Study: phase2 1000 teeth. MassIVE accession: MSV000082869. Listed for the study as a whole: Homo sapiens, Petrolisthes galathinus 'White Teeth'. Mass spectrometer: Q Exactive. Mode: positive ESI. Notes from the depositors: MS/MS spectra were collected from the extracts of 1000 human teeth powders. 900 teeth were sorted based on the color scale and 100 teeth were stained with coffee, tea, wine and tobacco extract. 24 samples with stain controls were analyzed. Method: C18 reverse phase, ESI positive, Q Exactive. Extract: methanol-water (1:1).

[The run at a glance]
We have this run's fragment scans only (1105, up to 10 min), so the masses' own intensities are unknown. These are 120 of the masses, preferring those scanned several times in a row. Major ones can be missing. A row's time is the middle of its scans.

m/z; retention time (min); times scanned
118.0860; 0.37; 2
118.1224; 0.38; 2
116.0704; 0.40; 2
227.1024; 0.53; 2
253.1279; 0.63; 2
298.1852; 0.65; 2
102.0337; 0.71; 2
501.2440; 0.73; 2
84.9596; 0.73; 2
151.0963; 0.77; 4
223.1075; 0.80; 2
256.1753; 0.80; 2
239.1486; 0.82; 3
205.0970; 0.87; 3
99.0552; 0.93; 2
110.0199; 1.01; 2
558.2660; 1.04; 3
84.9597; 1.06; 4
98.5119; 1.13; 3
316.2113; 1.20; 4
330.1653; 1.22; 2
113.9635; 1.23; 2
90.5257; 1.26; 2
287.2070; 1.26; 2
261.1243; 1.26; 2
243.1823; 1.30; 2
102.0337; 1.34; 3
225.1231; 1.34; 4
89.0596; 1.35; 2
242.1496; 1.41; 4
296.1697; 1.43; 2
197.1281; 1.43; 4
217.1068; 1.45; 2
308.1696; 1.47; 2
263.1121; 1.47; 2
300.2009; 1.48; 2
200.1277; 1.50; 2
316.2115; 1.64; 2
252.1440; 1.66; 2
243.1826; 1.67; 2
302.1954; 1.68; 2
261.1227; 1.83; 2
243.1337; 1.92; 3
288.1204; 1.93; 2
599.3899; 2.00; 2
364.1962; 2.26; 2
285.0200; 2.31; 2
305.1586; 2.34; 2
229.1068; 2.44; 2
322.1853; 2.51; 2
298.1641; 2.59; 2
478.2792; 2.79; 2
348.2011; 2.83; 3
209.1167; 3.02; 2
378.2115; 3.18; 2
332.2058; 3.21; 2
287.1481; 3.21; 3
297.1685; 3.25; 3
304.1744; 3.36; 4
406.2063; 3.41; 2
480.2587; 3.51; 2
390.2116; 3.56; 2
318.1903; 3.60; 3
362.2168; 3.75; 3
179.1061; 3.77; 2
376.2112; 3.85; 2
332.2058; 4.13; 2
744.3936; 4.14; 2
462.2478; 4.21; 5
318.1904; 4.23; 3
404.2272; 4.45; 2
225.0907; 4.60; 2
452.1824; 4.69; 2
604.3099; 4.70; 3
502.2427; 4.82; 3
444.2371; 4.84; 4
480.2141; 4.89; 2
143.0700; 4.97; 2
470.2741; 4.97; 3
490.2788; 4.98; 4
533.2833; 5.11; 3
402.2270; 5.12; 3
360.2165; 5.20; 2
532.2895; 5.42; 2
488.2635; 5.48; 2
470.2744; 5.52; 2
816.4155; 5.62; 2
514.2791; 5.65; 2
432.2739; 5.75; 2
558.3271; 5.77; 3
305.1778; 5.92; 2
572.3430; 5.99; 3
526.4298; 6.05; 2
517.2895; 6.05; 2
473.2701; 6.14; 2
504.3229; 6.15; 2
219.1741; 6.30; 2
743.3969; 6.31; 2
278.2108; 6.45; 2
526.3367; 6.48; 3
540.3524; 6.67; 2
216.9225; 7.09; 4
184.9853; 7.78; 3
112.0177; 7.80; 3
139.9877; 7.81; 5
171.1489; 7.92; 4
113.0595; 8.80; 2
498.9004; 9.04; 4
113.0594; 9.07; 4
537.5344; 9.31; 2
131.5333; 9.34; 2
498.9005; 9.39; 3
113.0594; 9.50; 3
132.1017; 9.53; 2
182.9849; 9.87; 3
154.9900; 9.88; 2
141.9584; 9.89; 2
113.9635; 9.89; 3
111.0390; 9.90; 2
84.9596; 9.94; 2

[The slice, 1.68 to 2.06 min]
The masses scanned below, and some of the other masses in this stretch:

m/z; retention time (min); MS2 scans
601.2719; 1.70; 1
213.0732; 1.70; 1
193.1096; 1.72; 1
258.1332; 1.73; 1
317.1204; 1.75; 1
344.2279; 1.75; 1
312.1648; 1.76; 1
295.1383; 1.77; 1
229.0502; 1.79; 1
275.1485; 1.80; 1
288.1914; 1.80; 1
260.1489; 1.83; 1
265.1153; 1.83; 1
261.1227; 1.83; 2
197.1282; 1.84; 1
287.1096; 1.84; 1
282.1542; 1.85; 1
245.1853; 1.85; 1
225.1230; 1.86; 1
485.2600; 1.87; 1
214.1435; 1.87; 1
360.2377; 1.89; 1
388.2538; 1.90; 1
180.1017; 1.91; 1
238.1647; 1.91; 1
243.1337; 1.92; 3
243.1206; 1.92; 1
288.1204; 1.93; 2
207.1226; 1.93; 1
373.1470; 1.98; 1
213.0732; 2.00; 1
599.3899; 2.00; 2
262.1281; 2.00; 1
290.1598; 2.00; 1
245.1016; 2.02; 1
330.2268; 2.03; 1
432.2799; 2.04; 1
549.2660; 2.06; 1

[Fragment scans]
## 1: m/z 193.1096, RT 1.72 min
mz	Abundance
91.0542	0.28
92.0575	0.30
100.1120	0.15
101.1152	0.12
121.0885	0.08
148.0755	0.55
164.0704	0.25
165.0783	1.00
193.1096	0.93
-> Precursor loses C2H4 to 165.0783. By mass alone: 100.1120 C6H14N+.

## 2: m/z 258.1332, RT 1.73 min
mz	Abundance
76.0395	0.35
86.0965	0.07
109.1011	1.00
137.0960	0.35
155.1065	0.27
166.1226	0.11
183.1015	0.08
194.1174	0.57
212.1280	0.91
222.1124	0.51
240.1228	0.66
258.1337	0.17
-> Ion C12H20NO5+, likely [M+H]+ of C12H19NO5; structure open.
Peak assignments: 258.1337 C12H20NO5+ precursor; 240.1228 C12H18NO4+ loss of H2O; 222.1124 C12H16NO3+ loss of 2 H2O; 212.1280 C11H18NO3+ loss of CH2O2; 194.1174 C11H16NO2+ loss of CH2O2 + H2O; 183.1015 C10H15O3+ loss of C2H5NO2; 166.1226 C10H16NO+ loss of C2H4O4; 155.1065 C9H15O2+ loss of C3H5NO3; 137.0960 C9H13O+ loss of C3H7NO4; 109.1011 C8H13+ loss of C4H7NO5; 86.0965 C5H12N+ loss of C7H8O5; 76.0395 C2H6NO2+ loss of C10H14O3

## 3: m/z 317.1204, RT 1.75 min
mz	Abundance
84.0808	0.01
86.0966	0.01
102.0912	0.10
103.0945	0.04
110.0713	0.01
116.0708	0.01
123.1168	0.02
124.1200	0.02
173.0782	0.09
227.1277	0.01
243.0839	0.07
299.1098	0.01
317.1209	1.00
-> By mass alone: 123.1168 C9H15+, 116.0708 C5H10NO2+, 102.0912 C5H12NO+, 86.0966 C5H12N+, 84.0808 C5H10N+.

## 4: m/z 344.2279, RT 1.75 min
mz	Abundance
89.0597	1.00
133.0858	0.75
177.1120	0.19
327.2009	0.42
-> heptaethylene glycol, OCCOCCOCCOCCOCCOCCOCCO; C14H30O8, [M+NH4]+. No standard was run. Class: Organooxygen compounds.
Peak assignments: 327.2009 C14H31O8+ loss of NH3; 177.1120 C8H17O4+; 133.0858 C6H13O3+; 89.0597 C4H9O2+
Possible structures for C14H30O8 [M+NH4]+ (probability): heptaethylene glycol, OCCOCCOCCOCCOCCOCCOCCO 0.96; none of these 0.04

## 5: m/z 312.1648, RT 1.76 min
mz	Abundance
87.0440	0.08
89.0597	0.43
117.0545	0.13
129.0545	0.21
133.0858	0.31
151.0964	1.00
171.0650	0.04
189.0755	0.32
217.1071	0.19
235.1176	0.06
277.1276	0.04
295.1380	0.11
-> Ion C12H26NO8+, likely [M+NH4]+ of C12H22O8; structure open.
Peak assignments: 295.1380 C12H23O8+ loss of NH3; 277.1276 C12H21O7+ loss of H2O + NH3; 235.1176 C10H19O6+ loss of C2H7NO2; 217.1071 C10H17O5+; 171.0650 C8H11O4+; 151.0964 C6H15O4+ loss of C6H11NO4; 133.0858 C6H13O3+ loss of C6H13NO5; 129.0545 C6H9O3+; 117.0545 C5H9O3+ loss of C7H17NO5; 89.0597 C4H9O2+; 87.0440 C4H7O2+

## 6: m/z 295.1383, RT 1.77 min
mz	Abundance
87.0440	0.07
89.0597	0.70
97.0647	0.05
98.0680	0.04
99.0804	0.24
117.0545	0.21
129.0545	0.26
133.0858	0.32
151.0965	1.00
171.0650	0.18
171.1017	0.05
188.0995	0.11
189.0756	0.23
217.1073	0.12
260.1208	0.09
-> Elutes with scan 5, and the two masses fit one molecule, C12H22O8, as [M+NH4]+ there and [M+H]+ here. The ion is then C12H23O8+.
Peak assignments: 217.1073 C10H17O5+ loss of C2H6O3; 189.0756 C8H13O5+ loss of C4H10O3; 171.1017 C9H15O3+ loss of C3H8O5; 151.0965 C6H15O4+ loss of C6H8O4; 133.0858 C6H13O3+ loss of C6H10O5; 129.0545 C6H9O3+ loss of C6H14O5; 117.0545 C5H9O3+ loss of C7H14O5; 99.0804 C6H11O+ loss of C6H12O7; 97.0647 C6H9O+ loss of C6H14O7; 89.0597 C4H9O2+; 87.0440 C4H7O2+

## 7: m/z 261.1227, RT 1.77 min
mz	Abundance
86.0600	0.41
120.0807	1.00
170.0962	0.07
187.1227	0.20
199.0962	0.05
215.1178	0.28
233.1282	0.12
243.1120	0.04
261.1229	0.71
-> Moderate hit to cyclo(-L-Phe-D-6-Hyp), O=C1C(Cc2ccccc2)NC(=O)C2(O)CCCN12; C14H16N2O3 as [M+H]+. The formula is firmer than the structure.
Peak assignments: 261.1229 C14H17N2O3+ precursor; 215.1178 C13H15N2O+ loss of CH2O2; 187.1227 C12H15N2+ loss of C2H2O3; 170.0962 C12H12N+ loss of C2H5NO3; 120.0807 C8H10N+ loss of C6H7NO3; 86.0600 C4H8NO+ loss of C10H9NO2

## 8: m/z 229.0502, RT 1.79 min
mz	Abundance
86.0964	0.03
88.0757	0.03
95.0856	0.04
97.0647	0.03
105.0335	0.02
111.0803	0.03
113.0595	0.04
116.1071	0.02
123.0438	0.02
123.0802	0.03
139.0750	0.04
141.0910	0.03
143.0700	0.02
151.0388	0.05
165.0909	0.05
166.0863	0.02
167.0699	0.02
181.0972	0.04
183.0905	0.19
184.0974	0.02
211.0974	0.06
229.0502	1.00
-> By mass alone: 88.0757 C4H10NO+.

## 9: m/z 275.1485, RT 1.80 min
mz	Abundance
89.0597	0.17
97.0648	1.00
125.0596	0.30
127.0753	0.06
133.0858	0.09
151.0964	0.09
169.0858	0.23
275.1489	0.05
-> Composition C13H23O6+; not identified further.
Peak assignments: 275.1489 C13H23O6+ precursor; 169.0858 C9H13O3+ loss of C4H10O3; 151.0964 C6H15O4+ loss of C7H8O2; 133.0858 C6H13O3+ loss of C7H10O3; 127.0753 C7H11O2+ loss of C6H12O4; 125.0596 C7H9O2+ loss of C6H14O4; 97.0648 C6H9O+ loss of C7H14O5; 89.0597 C4H9O2+ loss of C9H14O4

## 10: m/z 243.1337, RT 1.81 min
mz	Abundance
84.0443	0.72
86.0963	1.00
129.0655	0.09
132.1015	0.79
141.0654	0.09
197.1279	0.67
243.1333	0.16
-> Composition C11H19N2O4+; not identified further.
Peak assignments: 243.1333 C11H19N2O4+ precursor; 197.1279 C10H17N2O2+ loss of CH2O2; 141.0654 C6H9N2O2+ loss of C5H10O2; 132.1015 C6H14NO2+ loss of C5H5NO2; 129.0655 C5H9N2O2+ loss of C6H10O2; 86.0963 C5H12N+ loss of C6H7NO4; 84.0443 C4H6NO+ loss of C7H13NO3

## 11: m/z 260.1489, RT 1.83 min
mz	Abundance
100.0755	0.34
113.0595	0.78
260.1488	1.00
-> Composition C12H22NO5+; not identified further. Class: Carboxylic acids and derivatives.
Peak assignments: 260.1488 C12H22NO5+ precursor; 113.0595 C6H9O2+ loss of C6H13NO3; 100.0755 C5H10NO+ loss of C7H12O4

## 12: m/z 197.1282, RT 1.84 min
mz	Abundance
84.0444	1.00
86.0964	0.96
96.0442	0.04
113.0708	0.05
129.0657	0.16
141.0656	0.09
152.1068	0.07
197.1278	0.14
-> Composition C10H17N2O2+; not identified further.
Peak assignments: 197.1278 C10H17N2O2+ precursor; 152.1068 C9H14NO+ loss of CH3NO; 141.0656 C6H9N2O2+ loss of C4H8; 129.0657 C5H9N2O2+ loss of C5H8; 113.0708 C5H9N2O+ loss of C5H8O; 96.0442 C5H6NO+ loss of C5H11NO; 86.0964 C5H12N+ loss of C5H5NO2; 84.0444 C4H6NO+ loss of C6H11NO
Possible structures (probability): N-(2-hydroxy-3-methylbutyl)-5-oxopyrrolidine-2-carboxamide, CC(C)C(O)CNC(=O)C1CCC(=O)N1 as [M+H-H2O]+ 0.06; Fasoracetam, O=C1CCC(C(=O)N2CCCCC2)N1 as [M+H]+ 0.06; N-(3-hydroxypentyl)-5-oxopyrrolidine-2-carboxamide, CCC(O)CCNC(=O)C1CCC(=O)N1 as [M+H-H2O]+ 0.03; none of these 0.85

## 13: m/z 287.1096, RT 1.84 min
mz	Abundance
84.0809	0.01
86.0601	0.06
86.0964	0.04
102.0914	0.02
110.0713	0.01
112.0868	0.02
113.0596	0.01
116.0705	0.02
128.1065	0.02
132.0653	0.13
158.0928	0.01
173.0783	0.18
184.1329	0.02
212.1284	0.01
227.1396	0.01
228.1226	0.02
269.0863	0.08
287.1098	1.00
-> By mass alone: 132.0653 C5H10NO3+, 116.0705 C5H10NO2+, 113.0596 C6H9O2+, 112.0868 C5H10N3+, 102.0914 C5H12NO+, 86.0964 C5H12N+, 86.0601 C4H8NO+.

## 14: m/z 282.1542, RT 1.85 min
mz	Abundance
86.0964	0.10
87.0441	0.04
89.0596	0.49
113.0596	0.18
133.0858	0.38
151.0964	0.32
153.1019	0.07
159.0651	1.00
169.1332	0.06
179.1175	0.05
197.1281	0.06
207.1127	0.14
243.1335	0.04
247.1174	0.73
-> Ion C11H24NO7+, likely [M+NH4]+ of C11H20O7; structure open.
Peak assignments: 247.1174 C11H19O6+ loss of H2O + NH3; 151.0964 C6H15O4+ loss of C5H9NO3; 133.0858 C6H13O3+ loss of C5H11NO4; 113.0596 C6H9O2+; 89.0596 C4H9O2+ loss of C7H15NO5; 87.0441 C4H7O2+ loss of C7H17NO5

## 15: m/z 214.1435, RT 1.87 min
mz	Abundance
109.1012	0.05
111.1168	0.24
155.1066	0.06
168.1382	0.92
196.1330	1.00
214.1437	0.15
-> Ion C11H20NO3+, likely [M+H]+ of C11H19NO3; structure open.
Peak assignments: 214.1437 C11H20NO3+ precursor; 196.1330 C11H18NO2+ loss of H2O; 168.1382 C10H18NO+ loss of CH2O2; 155.1066 C9H15O2+ loss of C2H5NO; 111.1168 C8H15+ loss of C3H5NO3; 109.1012 C8H13+ loss of C3H7NO3
Possible structures for C11H19NO3 [M+H]+ (probability): CNC(=O)C1CCC(C)(C(=O)O)C1(C)C 0.10; CNC(=O)C1(C)CCC(C(=O)O)C1(C)C 0.04; none of these 0.86

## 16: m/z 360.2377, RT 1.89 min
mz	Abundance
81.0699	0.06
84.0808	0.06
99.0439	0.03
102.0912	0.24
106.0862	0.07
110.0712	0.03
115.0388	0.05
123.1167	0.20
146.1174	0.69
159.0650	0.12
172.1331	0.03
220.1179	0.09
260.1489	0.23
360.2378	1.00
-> Ion C18H34NO6+, likely [M+H]+ of C18H33NO6; structure open.
Peak assignments: 360.2378 C18H34NO6+ precursor; 260.1489 C12H22NO5+ loss of C6H12O; 220.1179 C9H18NO5+ loss of C9H16O; 172.1331 C9H18NO2+ loss of C9H16O4; 159.0650 C7H11O4+; 146.1174 C7H16NO2+; 123.1167 C9H15+; 115.0388 C5H7O3+; 106.0862 C4H12NO2+; 102.0912 C5H12NO+; 99.0439 C5H7O2+; 84.0808 C5H10N+; 81.0699 C6H9+
Possible structures for C18H33NO6 [M+H]+ (probability): COC(=O)CCC(=O)OC1CC(C)(C)N(OCC(C)(C)O)C(C)(C)C1 0.04; CC(C)(O)CON1C(C)(C)CC(OC(=O)CCCC(=O)O)CC1(C)C 0.03; CC1(C)CC(O)CC(C)(C)N1CCOCCOC(=O)CCCC(=O)O (in silico) 0.03; none of these 0.90

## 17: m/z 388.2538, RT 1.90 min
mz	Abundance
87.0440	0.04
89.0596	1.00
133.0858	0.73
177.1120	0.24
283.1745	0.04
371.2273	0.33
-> Octaethylene glycol, OCCOCCOCCOCCOCCOCCOCCOCCO; C16H34O9, [M+NH4]+. No standard was run.
Peak assignments: 371.2273 C16H35O9+ loss of NH3; 283.1745 C12H27O7+ loss of C4H11NO2; 177.1120 C8H17O4+; 133.0858 C6H13O3+; 89.0596 C4H9O2+; 87.0440 C4H7O2+
Possible structures for C16H34O9 [M+NH4]+ (probability): Octaethylene glycol, OCCOCCOCCOCCOCCOCCOCCOCCO 0.91; none of these 0.09

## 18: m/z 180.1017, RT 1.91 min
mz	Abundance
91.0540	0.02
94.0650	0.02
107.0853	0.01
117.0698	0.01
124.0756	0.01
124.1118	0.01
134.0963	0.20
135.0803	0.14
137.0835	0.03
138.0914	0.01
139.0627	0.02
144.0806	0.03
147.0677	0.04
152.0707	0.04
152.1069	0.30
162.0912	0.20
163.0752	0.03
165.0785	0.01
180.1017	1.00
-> Ion C10H14NO2+, likely [M+H]+ of C10H13NO2; structure open.
Peak assignments: 180.1017 C10H14NO2+ precursor; 163.0752 C10H11O2+ loss of NH3; 162.0912 C10H12NO+ loss of H2O; 152.1069 C9H14NO+ loss of CO; 152.0707 C8H10NO2+ loss of C2H4; 147.0677 C9H9NO+•; 144.0806 C10H10N+ loss of 2 H2O; 138.0914 C8H12NO+ loss of C2H2O; 135.0803 C9H11O+ loss of CH3NO; 134.0963 C9H12N+ loss of CH2O2; 124.1118 C8H14N+ loss of C2O2; 124.0756 C7H10NO+ loss of C3H4O; 117.0698 C9H9+ loss of CH5NO2; 107.0853 C8H11+ loss of C2H3NO2; 94.0650 C6H8N+ loss of C4H6O2; 91.0540 C7H7+ loss of C3H7NO2

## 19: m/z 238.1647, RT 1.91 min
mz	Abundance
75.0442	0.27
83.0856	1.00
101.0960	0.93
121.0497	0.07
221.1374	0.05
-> Best ion formula, uncertain: C10H24NO5+.
Peak assignments: 221.1374 C10H21O5+ loss of NH3; 121.0497 C4H9O4+ loss of C6H15NO; 101.0960 C6H13O+ loss of C4H11NO4; 83.0856 C6H11+; 75.0442 C3H7O2+ loss of C7H17NO3

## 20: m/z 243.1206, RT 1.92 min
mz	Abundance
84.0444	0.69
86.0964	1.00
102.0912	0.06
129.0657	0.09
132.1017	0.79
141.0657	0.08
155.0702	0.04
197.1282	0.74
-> By mass alone: 132.1017 C6H14NO2+, 102.0912 C5H12NO+, 86.0964 C5H12N+, 84.0444 C4H6NO+.

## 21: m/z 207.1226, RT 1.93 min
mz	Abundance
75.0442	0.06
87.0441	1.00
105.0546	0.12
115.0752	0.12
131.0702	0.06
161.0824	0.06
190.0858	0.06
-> Ion C9H19O5+, likely [M+H]+ of C9H18O5; structure open.
Peak assignments: 131.0702 C6H11O3+ loss of C3H8O2; 115.0752 C6H11O2+ loss of C3H8O3; 105.0546 C4H9O3+ loss of C5H10O2; 87.0441 C4H7O2+ loss of C5H12O3; 75.0442 C3H7O2+ loss of C6H12O3

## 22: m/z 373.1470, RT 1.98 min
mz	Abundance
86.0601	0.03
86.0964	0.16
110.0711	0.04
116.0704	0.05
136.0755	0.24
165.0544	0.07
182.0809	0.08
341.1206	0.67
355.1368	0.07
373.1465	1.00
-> Precursor loses H2O to 355.1368, CH4O to 341.1206. By mass alone: 136.0755 C8H10NO+, 116.0704 C5H10NO2+, 110.0711 C5H8N3+, 86.0964 C5H12N+. Candidate ion formulas, none certain: C13H21N6O7+, score 0.27.

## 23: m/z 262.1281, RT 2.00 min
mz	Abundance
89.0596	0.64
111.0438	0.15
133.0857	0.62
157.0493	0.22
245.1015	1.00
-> Composition C11H20NO6+; not identified further.
Peak assignments: 245.1015 C11H17O6+ loss of NH3; 157.0493 C7H9O4+ loss of C4H11NO2; 133.0857 C6H13O3+ loss of C5H7NO3; 111.0438 C6H7O2+ loss of C5H13NO4; 89.0596 C4H9O2+ loss of C7H11NO4

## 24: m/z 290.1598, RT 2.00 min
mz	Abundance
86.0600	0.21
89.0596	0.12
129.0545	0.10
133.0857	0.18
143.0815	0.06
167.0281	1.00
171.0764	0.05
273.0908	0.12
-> Best ion formula, uncertain: C13H24NO6+. A better scan would help confirm this. Much of the strong signal is not assigned to this ion.

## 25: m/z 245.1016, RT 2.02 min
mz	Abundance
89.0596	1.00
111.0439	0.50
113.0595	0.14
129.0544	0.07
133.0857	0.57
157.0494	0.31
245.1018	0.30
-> Best ion formula, uncertain: C11H17O6+.
Peak assignments: 245.1018 C11H17O6+ precursor; 157.0494 C7H9O4+ loss of C4H8O2; 133.0857 C6H13O3+ loss of C5H4O3; 129.0544 C6H9O3+ loss of C5H8O3; 113.0595 C6H9O2+ loss of C5H8O4; 111.0439 C6H7O2+ loss of C5H10O4; 89.0596 C4H9O2+ loss of C7H8O4

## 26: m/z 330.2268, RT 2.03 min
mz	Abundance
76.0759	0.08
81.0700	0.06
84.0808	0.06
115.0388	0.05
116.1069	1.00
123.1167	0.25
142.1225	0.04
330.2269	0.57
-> Ion C17H32NO5+, likely [M+H]+ of C17H31NO5; structure open. Class: Fatty Acyls.
Peak assignments: 330.2269 C17H32NO5+ precursor; 142.1225 C8H16NO+ loss of C9H16O4; 123.1167 C9H15+; 116.1069 C6H14NO+; 115.0388 C5H7O3+; 84.0808 C5H10N+; 81.0700 C6H9+; 76.0759 C3H10NO+
Possible structures for C17H31NO5 [M+H]+ (probability): COCCN1C(C)(C)CC(OC(=O)CCCC(=O)O)CC1(C)C (in silico) 0.09; COCCN1C(C)(C)CC(OC(=O)CCC(=O)OC)CC1(C)C (in silico) 0.06; none of these 0.85

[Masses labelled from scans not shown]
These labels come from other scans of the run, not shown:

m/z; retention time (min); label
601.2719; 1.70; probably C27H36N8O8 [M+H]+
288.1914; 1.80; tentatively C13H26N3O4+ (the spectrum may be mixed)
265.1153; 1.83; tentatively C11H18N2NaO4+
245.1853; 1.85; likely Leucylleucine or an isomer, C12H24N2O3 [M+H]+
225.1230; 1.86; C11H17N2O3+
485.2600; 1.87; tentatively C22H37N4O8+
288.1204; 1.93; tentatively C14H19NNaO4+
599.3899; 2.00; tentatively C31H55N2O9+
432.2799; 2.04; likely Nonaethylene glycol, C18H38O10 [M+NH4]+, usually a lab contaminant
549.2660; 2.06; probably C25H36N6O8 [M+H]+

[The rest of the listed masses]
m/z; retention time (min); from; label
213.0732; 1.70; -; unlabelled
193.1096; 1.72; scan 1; unlabelled
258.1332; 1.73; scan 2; probably C12H19NO5 [M+H]+
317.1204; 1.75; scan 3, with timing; probably [M+Na]+ of the molecule that gives 295.1383 (C12H22O8)
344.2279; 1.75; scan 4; heptaethylene glycol, C14H30O8 [M+NH4]+, usually a lab contaminant
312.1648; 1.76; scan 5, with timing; probably [M+NH4]+ of the molecule that gives 295.1383 (C12H22O8)
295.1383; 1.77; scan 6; probably C12H22O8 [M+H]+
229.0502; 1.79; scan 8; unlabelled
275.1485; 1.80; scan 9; C13H23O6+
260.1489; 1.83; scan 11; C12H22NO5+
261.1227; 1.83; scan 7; tentatively cyclo(-L-Phe-D-6-Hyp) or an isomer, C14H16N2O3 [M+H]+
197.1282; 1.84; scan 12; C10H17N2O2+
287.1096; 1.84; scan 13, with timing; probably [M+Na]+ of the molecule that gives 282.1542 (C11H20O7)
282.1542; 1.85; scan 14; probably C11H20O7 [M+NH4]+
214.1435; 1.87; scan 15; probably C11H19NO3 [M+H]+
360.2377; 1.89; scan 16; probably C18H33NO6 [M+H]+
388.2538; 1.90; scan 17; Octaethylene glycol, C16H34O9 [M+NH4]+, usually a lab contaminant
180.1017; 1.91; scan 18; probably C10H13NO2 [M+H]+
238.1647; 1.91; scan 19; tentatively C10H24NO5+
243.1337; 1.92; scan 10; C11H19N2O4+
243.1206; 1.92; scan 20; unlabelled
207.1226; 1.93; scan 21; probably C9H18O5 [M+H]+
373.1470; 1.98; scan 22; unlabelled
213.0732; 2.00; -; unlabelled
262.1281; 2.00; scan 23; C11H20NO6+
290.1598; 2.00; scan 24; tentatively C13H24NO6+ (the spectrum may be mixed)
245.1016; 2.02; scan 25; tentatively C11H17O6+
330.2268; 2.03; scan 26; probably C17H31NO5 [M+H]+

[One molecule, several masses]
- At 1.77 min, 3 masses probably come from one molecule, C12H22O8: 295.1383 [M+H]+, 317.1204 [M+Na]+ and 312.1648 [M+NH4]+.
- At 1.85 min, 2 masses probably come from one molecule, C11H20O7: 282.1542 [M+NH4]+ and 287.1096 [M+Na]+.